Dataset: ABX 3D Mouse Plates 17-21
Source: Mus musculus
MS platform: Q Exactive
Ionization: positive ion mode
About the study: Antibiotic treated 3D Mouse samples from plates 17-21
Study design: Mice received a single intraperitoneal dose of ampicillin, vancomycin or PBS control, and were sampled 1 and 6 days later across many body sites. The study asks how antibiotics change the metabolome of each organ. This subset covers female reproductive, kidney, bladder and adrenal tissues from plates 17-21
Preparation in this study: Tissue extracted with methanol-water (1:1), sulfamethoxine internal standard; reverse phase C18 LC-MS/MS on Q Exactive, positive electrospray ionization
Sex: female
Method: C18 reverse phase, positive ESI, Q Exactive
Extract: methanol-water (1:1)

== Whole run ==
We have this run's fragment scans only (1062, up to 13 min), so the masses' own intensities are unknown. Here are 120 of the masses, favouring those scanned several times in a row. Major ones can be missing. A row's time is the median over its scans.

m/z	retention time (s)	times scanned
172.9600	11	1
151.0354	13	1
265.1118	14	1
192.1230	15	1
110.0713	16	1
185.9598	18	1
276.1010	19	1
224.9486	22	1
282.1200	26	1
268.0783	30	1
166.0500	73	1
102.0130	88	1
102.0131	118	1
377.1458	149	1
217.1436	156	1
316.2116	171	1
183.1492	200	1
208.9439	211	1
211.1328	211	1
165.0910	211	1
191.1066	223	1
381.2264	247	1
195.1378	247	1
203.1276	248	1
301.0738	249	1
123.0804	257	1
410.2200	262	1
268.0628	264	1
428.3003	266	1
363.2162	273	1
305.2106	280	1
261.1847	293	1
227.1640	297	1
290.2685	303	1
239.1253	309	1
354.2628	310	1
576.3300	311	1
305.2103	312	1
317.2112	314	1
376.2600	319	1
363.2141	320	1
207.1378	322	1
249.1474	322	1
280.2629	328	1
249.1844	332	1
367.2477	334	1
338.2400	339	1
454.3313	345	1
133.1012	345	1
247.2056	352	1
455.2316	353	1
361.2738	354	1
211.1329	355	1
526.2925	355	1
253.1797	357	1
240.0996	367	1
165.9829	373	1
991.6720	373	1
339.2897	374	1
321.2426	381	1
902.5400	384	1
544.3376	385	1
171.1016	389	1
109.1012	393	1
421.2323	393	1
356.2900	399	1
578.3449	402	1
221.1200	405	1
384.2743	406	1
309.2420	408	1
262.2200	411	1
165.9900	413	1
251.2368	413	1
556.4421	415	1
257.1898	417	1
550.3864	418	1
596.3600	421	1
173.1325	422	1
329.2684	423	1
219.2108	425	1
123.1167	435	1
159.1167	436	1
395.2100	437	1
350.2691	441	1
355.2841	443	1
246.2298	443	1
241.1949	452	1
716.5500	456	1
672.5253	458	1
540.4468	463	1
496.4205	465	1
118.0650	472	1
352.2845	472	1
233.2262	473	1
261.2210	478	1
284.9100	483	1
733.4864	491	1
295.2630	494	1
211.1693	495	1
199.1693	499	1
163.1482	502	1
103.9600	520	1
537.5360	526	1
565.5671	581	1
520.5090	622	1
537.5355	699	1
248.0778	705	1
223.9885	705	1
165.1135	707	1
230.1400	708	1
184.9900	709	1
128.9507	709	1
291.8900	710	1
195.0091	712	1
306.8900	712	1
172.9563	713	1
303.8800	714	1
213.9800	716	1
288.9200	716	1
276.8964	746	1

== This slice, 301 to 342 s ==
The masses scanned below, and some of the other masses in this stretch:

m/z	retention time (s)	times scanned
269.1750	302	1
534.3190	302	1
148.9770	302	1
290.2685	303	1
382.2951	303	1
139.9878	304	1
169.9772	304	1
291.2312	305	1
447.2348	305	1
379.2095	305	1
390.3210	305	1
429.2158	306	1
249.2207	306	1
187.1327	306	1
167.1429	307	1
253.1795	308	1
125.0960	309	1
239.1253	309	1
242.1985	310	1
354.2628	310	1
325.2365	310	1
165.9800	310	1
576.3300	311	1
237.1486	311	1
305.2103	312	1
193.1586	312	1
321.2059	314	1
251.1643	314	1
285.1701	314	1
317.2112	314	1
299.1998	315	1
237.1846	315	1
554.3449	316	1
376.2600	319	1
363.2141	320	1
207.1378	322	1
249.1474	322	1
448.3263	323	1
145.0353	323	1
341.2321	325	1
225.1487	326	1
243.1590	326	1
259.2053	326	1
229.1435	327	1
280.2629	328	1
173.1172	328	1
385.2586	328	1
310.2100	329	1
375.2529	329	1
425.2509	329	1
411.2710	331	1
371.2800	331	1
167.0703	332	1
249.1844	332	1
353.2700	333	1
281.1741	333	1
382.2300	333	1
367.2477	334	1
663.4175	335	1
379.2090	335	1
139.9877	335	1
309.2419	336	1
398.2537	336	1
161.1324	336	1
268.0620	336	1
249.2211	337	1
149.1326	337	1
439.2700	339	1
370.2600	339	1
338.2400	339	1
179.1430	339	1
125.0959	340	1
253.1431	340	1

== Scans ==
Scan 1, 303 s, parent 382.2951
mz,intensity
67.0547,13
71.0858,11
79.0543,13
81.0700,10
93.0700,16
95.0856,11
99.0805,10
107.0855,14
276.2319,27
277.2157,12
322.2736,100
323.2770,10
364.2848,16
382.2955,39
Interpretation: The ion is C22H40NO4+.
Annotated peaks:
67.0547 = C5H7+
71.0858 = C5H11+
79.0543 = C6H7+
81.0700 = C6H9+
93.0700 = C7H9+
95.0856 = C7H11+
99.0805 = C6H11O+
107.0855 = C8H11+
276.2319 = C18H30NO+
277.2157 = C18H29O2+
322.2736 = C20H36NO2+ (C2H4O2 lost)
364.2848 = C22H38NO3+ (H2O lost)
382.2955 = C22H40NO4+ (precursor)

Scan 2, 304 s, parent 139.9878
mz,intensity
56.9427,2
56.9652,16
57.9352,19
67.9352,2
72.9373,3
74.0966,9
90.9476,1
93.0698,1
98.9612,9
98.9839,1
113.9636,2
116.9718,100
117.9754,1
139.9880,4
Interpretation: Likely inorganic or metal-containing ion.

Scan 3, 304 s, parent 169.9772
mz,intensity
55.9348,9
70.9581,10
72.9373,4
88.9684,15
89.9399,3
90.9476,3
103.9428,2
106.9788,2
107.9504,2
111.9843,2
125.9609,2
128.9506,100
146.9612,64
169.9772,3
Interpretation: Likely inorganic or metal-containing ion.

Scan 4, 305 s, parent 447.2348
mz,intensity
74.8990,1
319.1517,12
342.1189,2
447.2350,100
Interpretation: The ion is C23H36NaO7+.
Annotated peaks:
319.1517 = C16H24NaO5+
447.2350 = C23H36NaO7+ (precursor)

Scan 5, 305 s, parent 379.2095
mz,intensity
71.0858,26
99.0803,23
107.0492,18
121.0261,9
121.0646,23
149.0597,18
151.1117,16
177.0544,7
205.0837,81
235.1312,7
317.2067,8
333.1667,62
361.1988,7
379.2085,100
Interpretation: Ion formula probably C19H32NaO6+. This scan alone may not settle the call.
Annotated peaks:
71.0858 = C5H11+
99.0803 = C6H11O+
107.0492 = C7H7O+
121.0261 = C5H6NaO2+
121.0646 = C8H9O+
149.0597 = C9H9O2+
151.1117 = C10H15O+
177.0544 = C10H9O3+
205.0837 = C10H14NaO3+
235.1312 = C12H20NaO3+
333.1667 = C17H26NaO5+ (C2H6O lost)
361.1988 = C19H30NaO5+ (H2O lost)
379.2085 = C19H32NaO6+ (precursor)

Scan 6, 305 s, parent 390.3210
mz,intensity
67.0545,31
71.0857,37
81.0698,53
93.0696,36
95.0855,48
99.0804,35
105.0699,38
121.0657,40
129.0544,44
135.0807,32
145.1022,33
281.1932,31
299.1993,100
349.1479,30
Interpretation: Small ions: 135.0807 C9H11O+, 129.0544 C6H9O3+, 105.0699 C8H9+, 99.0804 C6H11O+, 95.0855 C7H11+, 93.0696 C7H9+, 81.0698 C6H9+, 71.0857 C5H11+, 67.0545 C5H7+.

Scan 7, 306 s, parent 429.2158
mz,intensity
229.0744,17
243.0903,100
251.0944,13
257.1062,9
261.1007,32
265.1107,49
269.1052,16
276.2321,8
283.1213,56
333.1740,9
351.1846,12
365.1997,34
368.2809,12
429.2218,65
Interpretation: Candidate ion formulas, none certain: C18H37O9S+, score 0.08. Losses from the precursor: CH2O2 + H2O to 365.1997.

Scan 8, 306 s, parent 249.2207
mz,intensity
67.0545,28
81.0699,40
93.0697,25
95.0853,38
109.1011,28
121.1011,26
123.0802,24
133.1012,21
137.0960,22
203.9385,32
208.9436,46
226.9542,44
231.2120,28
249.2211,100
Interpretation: The ion is C17H29O+.
Annotated peaks:
67.0545 = C5H7+
81.0699 = C6H9+
93.0697 = C7H9+
95.0853 = C7H11+
109.1011 = C8H13+
121.1011 = C9H13+
123.0802 = C8H11O+
133.1012 = C10H13+
137.0960 = C9H13O+
249.2211 = C17H29O+ (precursor)

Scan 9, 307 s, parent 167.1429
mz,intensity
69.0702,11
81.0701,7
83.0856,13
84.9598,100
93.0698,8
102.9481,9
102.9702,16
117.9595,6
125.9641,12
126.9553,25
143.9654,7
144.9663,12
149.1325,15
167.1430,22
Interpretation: The ion is C11H19O+. Some main peaks are unassigned, so the spectrum may be mixed.

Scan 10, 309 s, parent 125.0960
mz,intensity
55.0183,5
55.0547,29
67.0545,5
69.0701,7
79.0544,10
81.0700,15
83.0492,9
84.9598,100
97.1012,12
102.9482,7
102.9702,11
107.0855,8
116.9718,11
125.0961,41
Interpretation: The ion is C8H13O+. Some main peaks are unassigned, so the spectrum may be mixed.

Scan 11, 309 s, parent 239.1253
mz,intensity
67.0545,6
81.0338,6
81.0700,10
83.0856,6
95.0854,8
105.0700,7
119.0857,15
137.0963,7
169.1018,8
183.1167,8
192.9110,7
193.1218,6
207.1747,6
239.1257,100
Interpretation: Ion formula probably C11H20NaO4+. This spectrum alone may not be enough to confirm it.
Annotated peaks:
67.0545 = C5H7+
81.0338 = C5H5O+
81.0700 = C6H9+
83.0856 = C6H11+
95.0854 = C7H11+
105.0700 = C8H9+
119.0857 = C9H11+
137.0963 = C9H13O+
239.1257 = C11H20NaO4+ (precursor)

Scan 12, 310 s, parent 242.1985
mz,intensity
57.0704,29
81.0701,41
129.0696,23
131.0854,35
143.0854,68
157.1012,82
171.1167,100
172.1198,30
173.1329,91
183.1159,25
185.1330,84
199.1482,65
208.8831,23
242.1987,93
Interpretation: No annotation.

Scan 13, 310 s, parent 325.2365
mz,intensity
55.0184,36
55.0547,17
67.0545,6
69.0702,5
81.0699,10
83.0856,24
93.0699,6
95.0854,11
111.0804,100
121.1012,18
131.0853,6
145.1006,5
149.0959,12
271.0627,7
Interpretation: A weak lead: FA 18:3;O2 methyl ester, C19H32O4, [M+H]+.
Annotated peaks:
55.0184 = C3H3O+
55.0547 = C4H7+
67.0545 = C5H7+
69.0702 = C5H9+
81.0699 = C6H9+
83.0856 = C6H11+
93.0699 = C7H9+
95.0854 = C7H11+
111.0804 = C7H11O+
121.1012 = C9H13+
131.0853 = C10H11+
145.1006 = C11H13+
149.0959 = C10H13O+

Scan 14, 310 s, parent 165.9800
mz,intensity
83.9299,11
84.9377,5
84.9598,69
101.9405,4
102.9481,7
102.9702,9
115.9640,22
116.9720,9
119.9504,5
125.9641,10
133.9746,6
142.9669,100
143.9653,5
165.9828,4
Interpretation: Likely inorganic or metal-containing ion.

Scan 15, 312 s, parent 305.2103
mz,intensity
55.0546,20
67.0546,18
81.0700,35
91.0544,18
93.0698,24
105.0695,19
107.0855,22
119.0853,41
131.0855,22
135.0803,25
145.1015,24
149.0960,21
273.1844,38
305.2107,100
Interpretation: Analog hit: FA 20:4;O | [M+H-H2O]+ | delta +1.9793 | +O -CH2. 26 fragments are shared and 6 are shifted. Ion formula C19H29O3+. Treat the relationship as a lead only.
Annotated peaks:
55.0546 = C4H7+
67.0546 = C5H7+
81.0700 = C6H9+
91.0544 = C7H7+
93.0698 = C7H9+
105.0695 = C8H9+
107.0855 = C8H11+
119.0853 = C9H11+
131.0855 = C10H11+
135.0803 = C9H11O+
145.1015 = C11H13+
149.0960 = C10H13O+
305.2107 = C19H29O3+ (precursor)

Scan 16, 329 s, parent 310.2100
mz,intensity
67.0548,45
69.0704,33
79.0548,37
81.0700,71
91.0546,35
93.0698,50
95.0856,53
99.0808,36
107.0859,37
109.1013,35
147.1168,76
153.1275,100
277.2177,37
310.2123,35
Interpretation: Candidate ion formulas, none certain: C14H29N3NaO3+, score 0.11. Small ions: 153.1275 C10H17O+, 109.1013 C8H13+, 107.0859 C8H11+, 99.0808 C6H11O+, 95.0856 C7H11+, 93.0698 C7H9+, 91.0546 C7H7+, 81.0700 C6H9+, 79.0548 C6H7+, 69.0704 C5H9+, 67.0548 C5H7+. Possible markers: 91.0546 (benzyl or tropylium).

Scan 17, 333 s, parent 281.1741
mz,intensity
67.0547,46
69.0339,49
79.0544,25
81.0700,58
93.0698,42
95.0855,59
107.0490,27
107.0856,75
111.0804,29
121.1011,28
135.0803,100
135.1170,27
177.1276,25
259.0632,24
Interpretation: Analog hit: Sterebin A | CC(=O)C=CC1C(C)(O)C(O)C(O)C2C(C)(C)CCCC21C | [M+H]+ | delta -30.0470 | -C2H6. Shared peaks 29, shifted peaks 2. So [M+H]+ of C16H24O4. Treat the relationship as a lead only.
Annotated peaks:
67.0547 = C5H7+
69.0339 = C4H5O+
79.0544 = C6H7+
81.0700 = C6H9+
93.0698 = C7H9+
95.0855 = C7H11+
107.0490 = C7H7O+
107.0856 = C8H11+
111.0804 = C7H11O+
121.1011 = C9H13+
135.0803 = C9H11O+
135.1170 = C10H15+

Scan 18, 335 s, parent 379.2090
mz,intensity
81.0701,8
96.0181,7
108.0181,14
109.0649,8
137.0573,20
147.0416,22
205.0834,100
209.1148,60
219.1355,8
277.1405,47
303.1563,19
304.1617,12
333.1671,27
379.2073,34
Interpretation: Ion C19H32NaO6+, likely [M+Na]+ of C19H32O6; structure open.
Annotated peaks:
81.0701 = C6H9+
109.0649 = C7H9O+
137.0573 = C6H10NaO2+
147.0416 = C7H8NaO2+
205.0834 = C10H14NaO3+
209.1148 = C10H18NaO3+
219.1355 = C12H20NaO2+
277.1405 = C14H22NaO4+
303.1563 = C16H24NaO4+ (C3H8O2 lost)
333.1671 = C17H26NaO5+ (C2H6O lost)
379.2073 = C19H32NaO6+ (precursor)

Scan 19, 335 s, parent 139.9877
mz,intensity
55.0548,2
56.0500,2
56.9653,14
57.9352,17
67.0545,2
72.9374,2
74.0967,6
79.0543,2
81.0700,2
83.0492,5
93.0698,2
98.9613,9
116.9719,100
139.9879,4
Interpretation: Likely inorganic or metal-containing ion. This scan alone may not settle the call.

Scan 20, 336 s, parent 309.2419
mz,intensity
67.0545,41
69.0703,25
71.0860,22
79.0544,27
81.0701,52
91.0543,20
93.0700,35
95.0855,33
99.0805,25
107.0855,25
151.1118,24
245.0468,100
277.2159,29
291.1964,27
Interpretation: Ion formula probably C19H33O3+.
Annotated peaks:
67.0545 = C5H7+
69.0703 = C5H9+
71.0860 = C5H11+
79.0544 = C6H7+
81.0701 = C6H9+
91.0543 = C7H7+
93.0700 = C7H9+
95.0855 = C7H11+
99.0805 = C6H11O+
107.0855 = C8H11+
151.1118 = C10H15O+
277.2159 = C18H29O2+ (CH4O lost)

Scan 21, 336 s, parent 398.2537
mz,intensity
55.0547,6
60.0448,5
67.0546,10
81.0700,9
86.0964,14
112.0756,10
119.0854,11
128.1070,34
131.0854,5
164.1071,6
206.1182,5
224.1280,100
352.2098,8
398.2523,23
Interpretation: Candidate ion formulas, none certain: C21H36NO6+, score 0.88. Under C21H36NO6+: assigned ions: 224.1280 C12H18NO3+, 206.1182 C12H16NO2+, 164.1071 C10H14NO+, 131.0854 C10H11+, 119.0854 C9H11+, 81.0700 C6H9+, 67.0546 C5H7+, 55.0547 C4H7+.

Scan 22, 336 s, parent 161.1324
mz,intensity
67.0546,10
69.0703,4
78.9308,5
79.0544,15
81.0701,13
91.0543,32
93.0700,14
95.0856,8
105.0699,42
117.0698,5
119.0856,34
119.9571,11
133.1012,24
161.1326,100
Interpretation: The ion is C12H17+.
Annotated peaks:
67.0546 = C5H7+ (C7H10 lost)
69.0703 = C5H9+ (C7H8 lost)
79.0544 = C6H7+ (C6H10 lost)
81.0701 = C6H9+ (C6H8 lost)
91.0543 = C7H7+ (C5H10 lost)
93.0700 = C7H9+ (C5H8 lost)
95.0856 = C7H11+ (C5H6 lost)
105.0699 = C8H9+ (C4H8 lost)
117.0698 = C9H9+ (C3H8 lost)
119.0856 = C9H11+ (C3H6 lost)
133.1012 = C10H13+ (C2H4 lost)
161.1326 = C12H17+ (precursor)

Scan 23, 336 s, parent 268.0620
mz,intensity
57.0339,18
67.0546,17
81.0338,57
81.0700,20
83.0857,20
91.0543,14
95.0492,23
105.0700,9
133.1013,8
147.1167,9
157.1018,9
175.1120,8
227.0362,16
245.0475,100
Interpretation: Small ions: 133.1013 C10H13+, 105.0700 C8H9+, 95.0492 C6H7O+, 91.0543 C7H7+, 83.0857 C6H11+, 81.0700 C6H9+, 81.0338 C5H5O+, 67.0546 C5H7+, 57.0339 C3H5O+.

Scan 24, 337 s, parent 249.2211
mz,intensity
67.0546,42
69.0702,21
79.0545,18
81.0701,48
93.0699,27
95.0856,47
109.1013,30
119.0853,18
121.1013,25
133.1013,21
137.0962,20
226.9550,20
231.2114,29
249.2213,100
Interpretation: The ion is C17H29O+.
Annotated peaks:
67.0546 = C5H7+
69.0702 = C5H9+
79.0545 = C6H7+
81.0701 = C6H9+
93.0699 = C7H9+
95.0856 = C7H11+
109.1013 = C8H13+
119.0853 = C9H11+
121.1013 = C9H13+
133.1013 = C10H13+
137.0962 = C9H13O+
231.2114 = C17H27+ (H2O lost)
249.2213 = C17H29O+ (precursor)

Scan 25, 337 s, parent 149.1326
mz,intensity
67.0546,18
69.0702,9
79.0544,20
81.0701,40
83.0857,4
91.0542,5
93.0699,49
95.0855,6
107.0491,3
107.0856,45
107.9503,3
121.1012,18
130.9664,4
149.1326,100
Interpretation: The ion is C11H17+.
Annotated peaks:
67.0546 = C5H7+ (C6H10 lost)
69.0702 = C5H9+ (C6H8 lost)
79.0544 = C6H7+ (C5H10 lost)
81.0701 = C6H9+ (C5H8 lost)
83.0857 = C6H11+ (C5H6 lost)
91.0542 = C7H7+ (C4H10 lost)
93.0699 = C7H9+ (C4H8 lost)
95.0855 = C7H11+ (C4H6 lost)
107.0856 = C8H11+ (C3H6 lost)
121.1012 = C9H13+ (C2H4 lost)
149.1326 = C11H17+ (precursor)

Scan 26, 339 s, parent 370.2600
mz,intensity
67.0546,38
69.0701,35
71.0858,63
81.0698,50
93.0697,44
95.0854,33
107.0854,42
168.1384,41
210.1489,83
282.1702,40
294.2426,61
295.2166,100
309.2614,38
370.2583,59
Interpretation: Small ions: 168.1384 C10H18NO+, 107.0854 C8H11+, 95.0854 C7H11+, 93.0697 C7H9+, 81.0698 C6H9+, 71.0858 C5H11+, 69.0701 C5H9+, 67.0546 C5H7+.

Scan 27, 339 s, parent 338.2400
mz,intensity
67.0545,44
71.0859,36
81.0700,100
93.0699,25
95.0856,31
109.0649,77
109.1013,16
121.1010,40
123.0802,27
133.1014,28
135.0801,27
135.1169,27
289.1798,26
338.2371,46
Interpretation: Small ions: 135.1169 C10H15+, 135.0801 C9H11O+, 133.1014 C10H13+, 123.0802 C8H11O+, 121.1010 C9H13+, 109.1013 C8H13+, 109.0649 C7H9O+, 95.0856 C7H11+, 93.0699 C7H9+, 81.0700 C6H9+, 71.0859 C5H11+, 67.0545 C5H7+.

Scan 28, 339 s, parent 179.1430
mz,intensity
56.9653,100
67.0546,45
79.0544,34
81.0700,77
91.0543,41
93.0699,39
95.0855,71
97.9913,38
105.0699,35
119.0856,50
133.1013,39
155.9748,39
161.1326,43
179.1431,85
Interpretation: The ion is C12H19O+.
Annotated peaks:
67.0546 = C5H7+
79.0544 = C6H7+
81.0700 = C6H9+ (C6H10O lost)
91.0543 = C7H7+ (C5H12O lost)
93.0699 = C7H9+ (C5H10O lost)
95.0855 = C7H11+ (C5H8O lost)
105.0699 = C8H9+ (C4H10O lost)
119.0856 = C9H11+ (C3H8O lost)
133.1013 = C10H13+ (C2H6O lost)
161.1326 = C12H17+ (H2O lost)
179.1431 = C12H19O+ (precursor)

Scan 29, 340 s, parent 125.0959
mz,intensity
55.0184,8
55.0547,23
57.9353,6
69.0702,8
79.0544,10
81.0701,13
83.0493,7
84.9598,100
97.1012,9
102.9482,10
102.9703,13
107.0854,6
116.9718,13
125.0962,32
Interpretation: The ion is C8H13O+. Some main peaks are unassigned, so the spectrum may be mixed.

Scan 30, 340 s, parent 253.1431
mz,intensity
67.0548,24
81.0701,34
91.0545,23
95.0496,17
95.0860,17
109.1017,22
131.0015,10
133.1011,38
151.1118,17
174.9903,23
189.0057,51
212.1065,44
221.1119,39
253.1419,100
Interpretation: Small ions: 151.1118 C10H15O+, 133.1011 C10H13+, 109.1017 C8H13+, 95.0860 C7H11+, 95.0496 C6H7O+, 91.0545 C7H7+, 81.0701 C6H9+. Possible markers: 91.0545 (benzyl or tropylium).

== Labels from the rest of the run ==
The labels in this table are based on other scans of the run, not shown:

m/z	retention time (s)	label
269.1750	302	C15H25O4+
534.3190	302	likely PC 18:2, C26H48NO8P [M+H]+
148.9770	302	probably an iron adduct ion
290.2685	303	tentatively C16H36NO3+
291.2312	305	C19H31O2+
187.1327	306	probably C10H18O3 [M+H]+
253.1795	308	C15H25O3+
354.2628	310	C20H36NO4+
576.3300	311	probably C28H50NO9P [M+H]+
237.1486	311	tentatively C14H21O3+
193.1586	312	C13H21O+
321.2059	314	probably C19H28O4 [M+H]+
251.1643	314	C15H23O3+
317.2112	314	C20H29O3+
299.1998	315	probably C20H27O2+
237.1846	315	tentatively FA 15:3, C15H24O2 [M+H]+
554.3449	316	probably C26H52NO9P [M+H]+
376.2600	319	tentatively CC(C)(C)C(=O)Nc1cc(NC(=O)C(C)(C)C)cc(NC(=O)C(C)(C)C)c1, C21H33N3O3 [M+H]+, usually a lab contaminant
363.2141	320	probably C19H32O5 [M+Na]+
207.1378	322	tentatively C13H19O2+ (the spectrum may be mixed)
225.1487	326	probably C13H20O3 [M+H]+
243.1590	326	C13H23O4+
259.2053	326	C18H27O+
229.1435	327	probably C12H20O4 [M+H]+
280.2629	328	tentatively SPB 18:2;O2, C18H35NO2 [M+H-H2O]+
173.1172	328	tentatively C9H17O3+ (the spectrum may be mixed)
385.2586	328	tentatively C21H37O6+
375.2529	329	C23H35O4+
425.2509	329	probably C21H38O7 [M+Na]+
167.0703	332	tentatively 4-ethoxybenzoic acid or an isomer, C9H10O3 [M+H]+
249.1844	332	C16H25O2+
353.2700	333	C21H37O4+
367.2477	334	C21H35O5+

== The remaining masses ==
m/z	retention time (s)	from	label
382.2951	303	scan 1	C22H40NO4+
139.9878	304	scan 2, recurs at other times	probably an inorganic or metal-containing ion (perhaps background, or a peak's tail)
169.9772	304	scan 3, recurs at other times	probably an inorganic or metal-containing ion (perhaps background, or a peak's tail)
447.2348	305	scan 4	C23H36NaO7+
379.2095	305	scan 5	tentatively C19H32NaO6+
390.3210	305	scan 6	no label
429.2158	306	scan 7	no label
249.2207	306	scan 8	C17H29O+
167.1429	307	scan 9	probably C11H19O+ (the spectrum may be mixed)
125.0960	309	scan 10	probably C8H13O+ (the spectrum may be mixed)
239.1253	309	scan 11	tentatively C11H20NaO4+
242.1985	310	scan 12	no label
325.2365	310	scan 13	tentatively FA 18:3;O2 methyl ester, C19H32O4 [M+H]+
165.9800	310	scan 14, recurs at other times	probably an inorganic or metal-containing ion (perhaps background, or a peak's tail)
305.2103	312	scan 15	C19H29O3+
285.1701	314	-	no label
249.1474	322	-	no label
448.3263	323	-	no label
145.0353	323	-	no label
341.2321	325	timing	probably [M+H]+ of the molecule that gives 363.2141 (C19H32O5)
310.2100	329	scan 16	no label
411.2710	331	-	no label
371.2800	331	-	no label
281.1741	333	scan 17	probably C16H24O4 [M+H]+
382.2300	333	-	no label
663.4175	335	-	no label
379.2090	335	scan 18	probably C19H32O6 [M+Na]+
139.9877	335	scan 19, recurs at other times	probably an inorganic or metal-containing ion (perhaps background, or a peak's tail)
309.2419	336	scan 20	tentatively C19H33O3+
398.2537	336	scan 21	no label
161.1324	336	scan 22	C12H17+
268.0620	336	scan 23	no label
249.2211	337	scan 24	C17H29O+
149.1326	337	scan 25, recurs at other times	C11H17+ (perhaps background, or a peak's tail)
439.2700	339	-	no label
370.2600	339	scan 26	no label
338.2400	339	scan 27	no label
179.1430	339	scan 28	C12H19O+
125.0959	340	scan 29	probably C8H13O+ (the spectrum may be mixed)
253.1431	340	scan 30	no label

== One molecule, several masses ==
- At 320 s, 2 masses probably come from one molecule, C19H32O5: 363.2141 [M+Na]+ and 341.2321 [M+H]+.